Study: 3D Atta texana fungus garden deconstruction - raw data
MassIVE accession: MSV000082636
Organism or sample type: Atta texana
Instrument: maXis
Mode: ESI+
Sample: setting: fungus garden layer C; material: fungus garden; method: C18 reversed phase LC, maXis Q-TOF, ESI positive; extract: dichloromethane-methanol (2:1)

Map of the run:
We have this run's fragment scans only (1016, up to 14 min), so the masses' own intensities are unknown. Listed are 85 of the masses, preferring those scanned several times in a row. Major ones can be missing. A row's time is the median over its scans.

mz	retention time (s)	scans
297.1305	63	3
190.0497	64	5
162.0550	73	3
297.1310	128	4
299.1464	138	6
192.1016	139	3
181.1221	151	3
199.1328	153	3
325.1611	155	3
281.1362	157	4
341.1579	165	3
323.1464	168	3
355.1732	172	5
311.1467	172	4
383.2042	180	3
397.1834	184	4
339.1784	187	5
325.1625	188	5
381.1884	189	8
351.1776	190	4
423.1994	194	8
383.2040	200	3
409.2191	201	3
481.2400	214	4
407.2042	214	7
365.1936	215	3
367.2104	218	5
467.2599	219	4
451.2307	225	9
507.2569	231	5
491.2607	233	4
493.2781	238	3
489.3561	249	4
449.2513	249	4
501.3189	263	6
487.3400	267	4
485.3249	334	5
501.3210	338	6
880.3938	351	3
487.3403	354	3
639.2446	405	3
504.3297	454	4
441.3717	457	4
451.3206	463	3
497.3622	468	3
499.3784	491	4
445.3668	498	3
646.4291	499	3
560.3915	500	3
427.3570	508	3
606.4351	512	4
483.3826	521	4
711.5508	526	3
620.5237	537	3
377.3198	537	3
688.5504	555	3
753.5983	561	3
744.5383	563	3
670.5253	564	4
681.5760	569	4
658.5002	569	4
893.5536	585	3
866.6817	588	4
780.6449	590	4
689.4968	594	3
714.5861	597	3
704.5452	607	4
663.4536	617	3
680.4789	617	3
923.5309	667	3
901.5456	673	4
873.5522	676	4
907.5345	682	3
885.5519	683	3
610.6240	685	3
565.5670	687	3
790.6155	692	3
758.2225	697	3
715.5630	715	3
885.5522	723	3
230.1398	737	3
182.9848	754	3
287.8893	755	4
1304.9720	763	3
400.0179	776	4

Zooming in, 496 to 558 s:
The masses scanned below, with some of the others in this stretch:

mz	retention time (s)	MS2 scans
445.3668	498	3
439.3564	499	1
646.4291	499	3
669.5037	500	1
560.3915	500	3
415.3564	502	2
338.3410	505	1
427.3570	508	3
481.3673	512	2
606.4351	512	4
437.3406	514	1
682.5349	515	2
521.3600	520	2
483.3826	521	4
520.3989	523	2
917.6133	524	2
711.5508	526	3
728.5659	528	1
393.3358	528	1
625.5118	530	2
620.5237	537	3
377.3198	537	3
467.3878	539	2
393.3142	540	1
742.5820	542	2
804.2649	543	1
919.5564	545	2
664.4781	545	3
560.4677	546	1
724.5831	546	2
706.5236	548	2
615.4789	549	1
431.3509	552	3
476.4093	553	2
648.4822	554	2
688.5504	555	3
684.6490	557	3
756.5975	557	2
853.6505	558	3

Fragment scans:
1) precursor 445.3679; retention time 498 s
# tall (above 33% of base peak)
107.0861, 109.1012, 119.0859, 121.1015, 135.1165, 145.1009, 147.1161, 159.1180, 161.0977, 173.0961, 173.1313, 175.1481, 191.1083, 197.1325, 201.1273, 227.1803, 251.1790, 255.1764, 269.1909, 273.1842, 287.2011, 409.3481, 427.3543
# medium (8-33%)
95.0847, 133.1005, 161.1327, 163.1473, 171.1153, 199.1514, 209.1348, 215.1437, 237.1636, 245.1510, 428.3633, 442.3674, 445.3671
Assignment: Ion formula C29H49O3+; adduct and structure open. Estimated probability 0.99.
Annotated peaks: 95.0847 C7H11+ | 107.0861 C8H11+ | 109.1012 C8H13+ | 119.0859 C9H11+ | 121.1015 C9H13+ | 133.1005 C10H13+ | 135.1165 C10H15+ | 145.1009 C11H13+ | 147.1161 C11H15+ | 161.1327 C12H17+ | 163.1473 C12H19+ | 173.0961 C12H13O+ | 175.1481 C13H19+ | 197.1325 C15H17+ | 201.1273 C14H17O+ | 215.1437 C15H19O+ | 227.1803 C17H23+ | 237.1636 C18H21+ | 273.1842 C18H25O2+ | 287.2011 C19H27O2+ | 409.3481 C29H45O+ | 428.3633 C29H48O2+• | 445.3671 precursor

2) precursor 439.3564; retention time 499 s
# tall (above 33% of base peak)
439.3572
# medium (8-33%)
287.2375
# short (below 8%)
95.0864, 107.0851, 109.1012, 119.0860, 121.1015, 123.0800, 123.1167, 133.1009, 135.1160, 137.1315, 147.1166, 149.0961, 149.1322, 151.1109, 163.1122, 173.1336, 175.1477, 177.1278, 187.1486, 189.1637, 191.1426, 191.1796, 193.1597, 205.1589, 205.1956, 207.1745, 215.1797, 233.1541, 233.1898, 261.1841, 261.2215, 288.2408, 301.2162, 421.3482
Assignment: Ion formula C30H47O2+; adduct and structure open. Estimated probability 1.00. Class: Prenol lipids.
Annotated peaks: 95.0864 C7H11+ | 107.0851 C8H11+ | 109.1012 C8H13+ | 119.0860 C9H11+ | 121.1015 C9H13+ | 123.0800 C8H11O+ | 123.1167 C9H15+ | 133.1009 C10H13+ | 135.1160 C10H15+ | 137.1315 C10H17+ | 147.1166 C11H15+ | 149.0961 C10H13O+ | 149.1322 C11H17+ | 151.1109 C10H15O+ | 163.1122 C11H15O+ | 175.1477 C13H19+ | 177.1278 C12H17O+ | 187.1486 C14H19+ | 189.1637 C14H21+ | 191.1426 C13H19O+ | 191.1796 C14H23+ | 205.1589 C14H21O+ | 205.1956 C15H25+ | 207.1745 C14H23O+ | 215.1797 C16H23+ | 233.1541 C15H21O2+ | 233.1898 C16H25O+ | 261.1841 C17H25O2+ | 261.2215 C18H29O+ | 287.2375 C20H31O+ | 301.2162 C20H29O2+ | 421.3482 C30H45O+ | 439.3572 precursor

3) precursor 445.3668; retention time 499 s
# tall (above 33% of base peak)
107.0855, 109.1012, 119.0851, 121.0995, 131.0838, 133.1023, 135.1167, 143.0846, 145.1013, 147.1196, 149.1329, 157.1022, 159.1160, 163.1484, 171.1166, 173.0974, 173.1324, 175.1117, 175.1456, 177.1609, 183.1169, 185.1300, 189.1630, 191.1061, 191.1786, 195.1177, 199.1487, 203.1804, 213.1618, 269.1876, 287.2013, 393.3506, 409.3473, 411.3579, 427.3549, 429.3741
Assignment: Ion formula C29H49O3+; adduct and structure open. Estimated probability 0.99.
Annotated peaks: 107.0855 C8H11+ | 109.1012 C8H13+ | 119.0851 C9H11+ | 135.1167 C10H15+ | 143.0846 C11H11+ | 145.1013 C11H13+ | 149.1329 C11H17+ | 159.1160 C12H15+ | 163.1484 C12H19+ | 171.1166 C13H15+ | 173.1324 C13H17+ | 175.1117 C12H15O+ | 183.1169 C14H15+ | 189.1630 C14H21+ | 191.1061 C12H15O2+ | 191.1786 C14H23+ | 195.1177 C15H15+ | 199.1487 C15H19+ | 287.2013 C19H27O2+ | 409.3473 C29H45O+ | 427.3549 C29H47O2+

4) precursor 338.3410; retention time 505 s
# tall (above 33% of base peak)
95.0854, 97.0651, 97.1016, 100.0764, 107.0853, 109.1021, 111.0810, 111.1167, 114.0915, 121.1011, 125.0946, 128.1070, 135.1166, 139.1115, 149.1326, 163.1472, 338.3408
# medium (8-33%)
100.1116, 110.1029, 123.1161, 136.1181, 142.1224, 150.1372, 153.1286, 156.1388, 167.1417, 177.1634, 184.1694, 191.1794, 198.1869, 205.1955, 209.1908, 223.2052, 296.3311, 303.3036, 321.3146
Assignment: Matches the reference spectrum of FA 22:1 amide: C22H43NO, ion [M+H]+. Compound class: fatty acid amide.
Annotated peaks: 95.0854 C7H11+ | 97.1016 C7H13+ | 100.0764 C5H10NO+ | 107.0853 C8H11+ | 111.1167 C8H15+ | 114.0915 C6H12NO+ | 121.1011 C9H13+ | 123.1161 C9H15+ | 128.1070 C7H14NO+ | 135.1166 C10H15+ | 139.1115 C9H15O+ | 142.1224 C8H16NO+ | 149.1326 C11H17+ | 156.1388 C9H18NO+ | 163.1472 C12H19+ | 177.1634 C13H21+ | 184.1694 C11H22NO+ | 296.3311 C20H42N+ | 303.3036 C22H39+ | 321.3146 C22H41O+ | 338.3408 precursor

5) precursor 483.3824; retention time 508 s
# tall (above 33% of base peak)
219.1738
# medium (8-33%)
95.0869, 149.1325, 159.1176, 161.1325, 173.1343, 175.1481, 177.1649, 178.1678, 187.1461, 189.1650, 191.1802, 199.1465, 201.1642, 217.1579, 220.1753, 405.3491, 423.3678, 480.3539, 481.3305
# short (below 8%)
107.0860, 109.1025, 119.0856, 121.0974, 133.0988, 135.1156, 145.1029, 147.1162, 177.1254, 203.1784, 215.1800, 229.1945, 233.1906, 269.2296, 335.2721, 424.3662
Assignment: Likely formula C32H50O3 ([M+H]+, ion C32H51O3+). Estimated probability 0.97. Class: Prenol lipids.
Annotated peaks: 107.0860 C8H11+ | 119.0856 C9H11+ | 147.1162 C11H15+ | 149.1325 C11H17+ | 159.1176 C12H15+ | 161.1325 C12H17+ | 175.1481 C13H19+ | 191.1802 C14H23+ | 201.1642 C15H21+ | 203.1784 C15H23+ | 215.1800 C16H23+ | 217.1579 C15H21O+ | 219.1738 C15H23O+ | 229.1945 C17H25+ | 233.1906 C16H25O+ | 335.2721 C25H35+ | 405.3491 C30H45+

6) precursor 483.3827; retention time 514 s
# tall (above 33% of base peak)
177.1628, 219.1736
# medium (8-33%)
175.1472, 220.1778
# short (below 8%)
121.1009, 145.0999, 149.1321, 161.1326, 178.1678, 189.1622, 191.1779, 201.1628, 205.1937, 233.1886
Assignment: Ion formula C32H51O3+; adduct and structure open. Estimated probability 1.00.
Annotated peaks: 175.1472 C13H19+ | 177.1628 C13H21+ | 201.1628 C15H21+ | 219.1736 C15H23O+ | 233.1886 C16H25O+

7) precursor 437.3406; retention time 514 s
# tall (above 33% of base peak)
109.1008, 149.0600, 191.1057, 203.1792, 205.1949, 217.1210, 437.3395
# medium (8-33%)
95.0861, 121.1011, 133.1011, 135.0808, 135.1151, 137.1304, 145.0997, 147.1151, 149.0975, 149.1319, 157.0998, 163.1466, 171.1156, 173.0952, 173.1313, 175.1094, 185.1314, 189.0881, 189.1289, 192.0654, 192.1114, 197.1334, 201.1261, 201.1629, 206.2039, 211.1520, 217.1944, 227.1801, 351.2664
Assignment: Ion formula C30H45O2+; adduct and structure open. Estimated probability 0.99.
Annotated peaks: 95.0861 C7H11+ | 109.1008 C8H13+ | 121.1011 C9H13+ | 133.1011 C10H13+ | 135.0808 C9H11O+ | 149.0600 C9H9O2+ | 149.1319 C11H17+ | 173.0952 C12H13O+ | 185.1314 C14H17+ | 191.1057 C12H15O2+ | 201.1629 C15H21+ | 203.1792 C15H23+ | 205.1949 C15H25+ | 217.1210 C14H17O2+ | 217.1944 C16H25+ | 227.1801 C17H23+ | 351.2664 C25H35O+ | 437.3395 precursor

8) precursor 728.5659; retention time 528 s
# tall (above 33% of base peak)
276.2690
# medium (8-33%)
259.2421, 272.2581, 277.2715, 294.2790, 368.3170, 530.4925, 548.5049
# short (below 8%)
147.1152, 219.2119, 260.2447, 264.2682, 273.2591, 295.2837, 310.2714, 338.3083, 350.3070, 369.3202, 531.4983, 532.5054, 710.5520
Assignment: [M+H]+ of HexCer 35:2;O3, C41H77NO9. Estimated probability 0.96.
Annotated peaks: 259.2421 C19H31+ | 272.2581 C16H34NO2+ | 276.2690 C19H34N+ | 294.2790 C19H36NO+ | 368.3170 C22H42NO3+ | 530.4925 C35H64NO2+ | 548.5049 C35H66NO3+

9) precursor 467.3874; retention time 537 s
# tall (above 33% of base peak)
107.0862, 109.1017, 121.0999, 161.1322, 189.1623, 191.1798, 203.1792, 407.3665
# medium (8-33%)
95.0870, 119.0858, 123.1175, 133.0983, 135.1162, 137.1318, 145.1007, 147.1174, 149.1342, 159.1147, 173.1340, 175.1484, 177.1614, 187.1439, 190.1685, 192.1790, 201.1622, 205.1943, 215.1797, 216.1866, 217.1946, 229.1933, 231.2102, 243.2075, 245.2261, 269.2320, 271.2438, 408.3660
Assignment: Ion formula C32H51O2+; adduct and structure open. Estimated probability 1.00. Class: Prenol lipids.
Annotated peaks: 107.0862 C8H11+ | 109.1017 C8H13+ | 119.0858 C9H11+ | 123.1175 C9H15+ | 135.1162 C10H15+ | 137.1318 C10H17+ | 145.1007 C11H13+ | 147.1174 C11H15+ | 161.1322 C12H17+ | 175.1484 C13H19+ | 191.1798 C14H23+ | 203.1792 C15H23+ | 205.1943 C15H25+ | 215.1797 C16H23+ | 216.1866 C16H24+• | 217.1946 C16H25+ | 231.2102 C17H27+ | 245.2261 C18H29+ | 407.3665 C30H47+

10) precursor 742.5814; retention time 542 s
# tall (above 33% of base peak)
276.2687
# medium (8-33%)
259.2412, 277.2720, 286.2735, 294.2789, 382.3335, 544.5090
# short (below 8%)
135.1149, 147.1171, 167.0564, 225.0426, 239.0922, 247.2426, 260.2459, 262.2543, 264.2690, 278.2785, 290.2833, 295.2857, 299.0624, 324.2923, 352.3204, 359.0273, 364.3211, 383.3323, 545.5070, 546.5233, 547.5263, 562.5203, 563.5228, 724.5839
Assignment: [M+H]+ of HexCer 36:2;O3, C42H79NO9. Estimated probability 0.96.
Annotated peaks: 247.2426 C18H31+ | 259.2412 C19H31+ | 276.2687 C19H34N+ | 286.2735 C17H36NO2+ | 294.2789 C19H36NO+ | 544.5090 C36H66NO2+ | 545.5070 C40H65+ | 546.5233 C36H68NO2+ | 562.5203 C36H68NO3+

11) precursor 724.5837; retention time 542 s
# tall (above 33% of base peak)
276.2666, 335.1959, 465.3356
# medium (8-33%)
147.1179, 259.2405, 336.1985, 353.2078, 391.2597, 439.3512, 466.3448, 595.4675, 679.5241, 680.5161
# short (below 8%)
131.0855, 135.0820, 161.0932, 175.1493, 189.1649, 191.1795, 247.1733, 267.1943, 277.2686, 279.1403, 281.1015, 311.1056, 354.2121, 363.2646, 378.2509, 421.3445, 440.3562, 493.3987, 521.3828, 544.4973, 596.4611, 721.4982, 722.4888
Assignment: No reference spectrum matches. No confident formula. Neutral losses: C2H7N to 679.5241. Small ions: 131.0855 C10H11+.

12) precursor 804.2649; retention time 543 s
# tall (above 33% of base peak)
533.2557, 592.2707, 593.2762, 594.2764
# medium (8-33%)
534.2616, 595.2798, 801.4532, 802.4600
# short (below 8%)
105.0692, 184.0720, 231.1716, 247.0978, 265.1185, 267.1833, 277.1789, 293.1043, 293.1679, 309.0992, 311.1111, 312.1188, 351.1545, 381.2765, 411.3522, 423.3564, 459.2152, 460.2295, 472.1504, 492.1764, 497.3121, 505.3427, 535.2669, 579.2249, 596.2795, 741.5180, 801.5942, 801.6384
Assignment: Reads as siloxane background ion. This scan alone may not settle the call. Estimated probability 0.93.

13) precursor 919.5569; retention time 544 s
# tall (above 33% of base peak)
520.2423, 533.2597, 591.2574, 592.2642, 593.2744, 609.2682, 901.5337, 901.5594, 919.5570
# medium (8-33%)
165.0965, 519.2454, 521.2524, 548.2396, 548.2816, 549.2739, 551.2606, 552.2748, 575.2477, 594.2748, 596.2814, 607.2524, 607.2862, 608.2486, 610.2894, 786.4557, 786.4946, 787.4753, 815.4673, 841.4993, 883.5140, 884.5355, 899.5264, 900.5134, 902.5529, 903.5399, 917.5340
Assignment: Best ion formula, uncertain: C55H75N4O8+. Estimated probability 0.76.
Annotated peaks: 519.2454 C25H35N4O8+ | 520.2423 C29H34N3O6+ | 533.2597 C26H37N4O8+ | 548.2396 C30H34N3O7+ | 548.2816 C36H38NO4+ | 549.2739 C35H37N2O4+ | 551.2606 C32H39O8+ | 552.2748 C35H38NO5+ | 575.2477 C31H35N4O7+ | 592.2642 C32H38N3O8+ | 593.2744 C35H37N4O5+ | 596.2814 C31H40N4O8+• | 607.2524 C35H35N4O6+ | 607.2862 C33H41N3O8+• | 608.2486 C36H36N2O7+• | 609.2682 C35H37N4O6+ | 610.2894 C36H40N3O6+ | 815.4673 C54H61N3O4+• | 883.5140 C55H69N3O7+• | 902.5529 C55H74N4O7+• | 903.5399 C55H73N3O8+• | 919.5570 precursor

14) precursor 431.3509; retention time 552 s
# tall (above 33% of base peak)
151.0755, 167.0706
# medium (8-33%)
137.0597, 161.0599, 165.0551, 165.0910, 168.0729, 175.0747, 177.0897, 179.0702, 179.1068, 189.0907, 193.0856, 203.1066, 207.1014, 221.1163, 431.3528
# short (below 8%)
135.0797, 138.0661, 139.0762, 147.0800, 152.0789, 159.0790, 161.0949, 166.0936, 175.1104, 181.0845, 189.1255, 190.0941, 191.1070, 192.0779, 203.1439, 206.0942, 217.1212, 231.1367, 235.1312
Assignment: Likely formula C28H46O3 ([M+H]+, ion C28H47O3+). Estimated probability 0.72.
Annotated peaks: 137.0597 C8H9O2+ | 139.0762 C8H11O2+ | 151.0755 C9H11O2+ | 161.0599 C10H9O2+ | 165.0551 C9H9O3+ | 165.0910 C10H13O2+ | 167.0706 C9H11O3+ | 175.0747 C11H11O2+ | 179.0702 C10H11O3+ | 179.1068 C11H15O2+ | 189.0907 C12H13O2+ | 191.1070 C12H15O2+ | 193.0856 C11H13O3+ | 203.1066 C13H15O2+ | 207.1014 C12H15O3+ | 217.1212 C14H17O2+ | 221.1163 C13H17O3+ | 431.3528 precursor
Possible structures for C28H46O3 [M+H]+ (probability): CC1=C(C)C2=C(CCC(C)(CCCC(C)CCCC(C)CCCC(C)C)O2)C(=O)C1=O: 0.11 | CC(=CCC1=C(O)C(C)=C(C)C(=O)C1=O)CCCC(C)CCCC(C)CCCC(C)C: 0.06 | Cc1c(O)cc2c(c1C)OC(C)(CCCC(C)CCCC(C)CCCC(C)C)CC2=O: 0.05 | Cc1c(O)cc2c(c1C=O)OC(C)(CCCC(C)CCCC(C)CCCC(C)C)CC2: 0.03 | not listed: 0.75

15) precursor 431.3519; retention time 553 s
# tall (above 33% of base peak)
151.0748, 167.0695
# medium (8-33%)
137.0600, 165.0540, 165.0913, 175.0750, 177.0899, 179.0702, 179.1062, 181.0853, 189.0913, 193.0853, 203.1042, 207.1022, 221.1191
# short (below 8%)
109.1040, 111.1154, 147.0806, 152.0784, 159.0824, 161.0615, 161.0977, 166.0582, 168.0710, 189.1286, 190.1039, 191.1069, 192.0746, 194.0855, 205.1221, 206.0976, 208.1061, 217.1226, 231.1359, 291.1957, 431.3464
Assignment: Likely formula C28H46O3 ([M+H]+, ion C28H47O3+). Estimated probability 0.71.
Annotated peaks: 137.0600 C8H9O2+ | 147.0806 C10H11O+ | 151.0748 C9H11O2+ | 165.0540 C9H9O3+ | 165.0913 C10H13O2+ | 167.0695 C9H11O3+ | 175.0750 C11H11O2+ | 177.0899 C11H13O2+ | 179.0702 C10H11O3+ | 179.1062 C11H15O2+ | 181.0853 C10H13O3+ | 189.0913 C12H13O2+ | 191.1069 C12H15O2+ | 193.0853 C11H13O3+ | 205.1221 C13H17O2+ | 207.1022 C12H15O3+ | 217.1226 C14H17O2+ | 291.1957 C18H27O3+
Possible structures for C28H46O3 [M+H]+ (probability): CC1=C(C)C2=C(CCC(C)(CCCC(C)CCCC(C)CCCC(C)C)O2)C(=O)C1=O: 0.11 | CC(=CCC1=C(O)C(C)=C(C)C(=O)C1=O)CCCC(C)CCCC(C)CCCC(C)C: 0.06 | Cc1c(O)cc2c(c1C)OC(C)(CCCC(C)CCCC(C)CCCC(C)C)CC2=O: 0.05 | Cc1c(O)cc2c(c1C=O)OC(C)(CCCC(C)CCCC(C)CCCC(C)C)CC2: 0.03 | not listed: 0.75

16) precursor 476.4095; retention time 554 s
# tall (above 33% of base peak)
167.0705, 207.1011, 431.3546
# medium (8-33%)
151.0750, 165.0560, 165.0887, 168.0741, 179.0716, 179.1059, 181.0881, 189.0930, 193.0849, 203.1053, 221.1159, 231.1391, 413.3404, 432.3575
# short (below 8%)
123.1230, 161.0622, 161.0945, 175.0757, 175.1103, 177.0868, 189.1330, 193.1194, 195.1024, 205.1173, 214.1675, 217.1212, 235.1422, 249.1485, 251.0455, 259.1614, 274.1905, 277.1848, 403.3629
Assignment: Best ion formula, uncertain: C30H54NO3+. This scan alone may not settle the call. Estimated probability 0.81.
Annotated peaks: 151.0750 C9H11O2+ | 167.0705 C9H11O3+ | 175.0757 C11H11O2+ | 179.1059 C11H15O2+ | 193.0849 C11H13O3+ | 195.1024 C11H15O3+ | 207.1011 C12H15O3+ | 217.1212 C14H17O2+ | 221.1159 C13H17O3+ | 413.3404 C28H45O2+

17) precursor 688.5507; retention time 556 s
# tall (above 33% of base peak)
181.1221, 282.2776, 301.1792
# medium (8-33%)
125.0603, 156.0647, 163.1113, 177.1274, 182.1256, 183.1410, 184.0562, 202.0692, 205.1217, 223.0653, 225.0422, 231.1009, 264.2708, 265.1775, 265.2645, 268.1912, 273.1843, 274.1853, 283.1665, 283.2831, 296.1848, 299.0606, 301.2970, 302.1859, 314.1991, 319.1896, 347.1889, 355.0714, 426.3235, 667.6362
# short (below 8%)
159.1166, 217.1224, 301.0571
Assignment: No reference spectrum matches. No confident formula. Small ions: 159.1166 C12H15+, 125.0603 C7H9O2+.

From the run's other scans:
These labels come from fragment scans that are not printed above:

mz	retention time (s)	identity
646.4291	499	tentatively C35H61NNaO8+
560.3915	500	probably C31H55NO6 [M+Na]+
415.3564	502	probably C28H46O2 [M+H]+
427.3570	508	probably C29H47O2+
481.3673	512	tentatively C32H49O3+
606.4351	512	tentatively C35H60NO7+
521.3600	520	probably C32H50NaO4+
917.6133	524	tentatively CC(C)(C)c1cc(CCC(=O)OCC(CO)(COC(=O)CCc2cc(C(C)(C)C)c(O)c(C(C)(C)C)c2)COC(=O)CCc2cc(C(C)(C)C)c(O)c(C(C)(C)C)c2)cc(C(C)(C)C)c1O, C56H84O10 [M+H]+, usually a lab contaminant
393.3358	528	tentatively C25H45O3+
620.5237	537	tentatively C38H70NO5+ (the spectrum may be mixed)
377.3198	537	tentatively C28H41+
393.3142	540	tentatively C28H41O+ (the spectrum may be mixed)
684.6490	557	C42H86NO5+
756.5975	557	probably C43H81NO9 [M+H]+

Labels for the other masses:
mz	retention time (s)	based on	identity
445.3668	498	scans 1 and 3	C29H49O3+
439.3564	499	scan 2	C30H47O2+
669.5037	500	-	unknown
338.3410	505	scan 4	putatively FA 22:1 amide, C22H43NO [M+H]+, usually a lab contaminant
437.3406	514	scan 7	C30H45O2+
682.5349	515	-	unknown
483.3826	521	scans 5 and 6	probably C32H50O3 [M+H]+
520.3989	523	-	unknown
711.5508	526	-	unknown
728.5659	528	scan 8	HexCer 35:2;O3, C41H77NO9 [M+H]+
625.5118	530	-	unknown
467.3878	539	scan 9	C32H51O2+
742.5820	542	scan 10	HexCer 36:2;O3, C42H79NO9 [M+H]+
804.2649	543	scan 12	probably a siloxane background ion
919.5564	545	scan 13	tentatively C55H75N4O8+
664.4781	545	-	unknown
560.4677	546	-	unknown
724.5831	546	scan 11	unknown
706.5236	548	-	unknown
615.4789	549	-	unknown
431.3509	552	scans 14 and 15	probably C28H46O3 [M+H]+
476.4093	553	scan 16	tentatively C30H54NO3+
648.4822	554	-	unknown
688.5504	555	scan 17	unknown
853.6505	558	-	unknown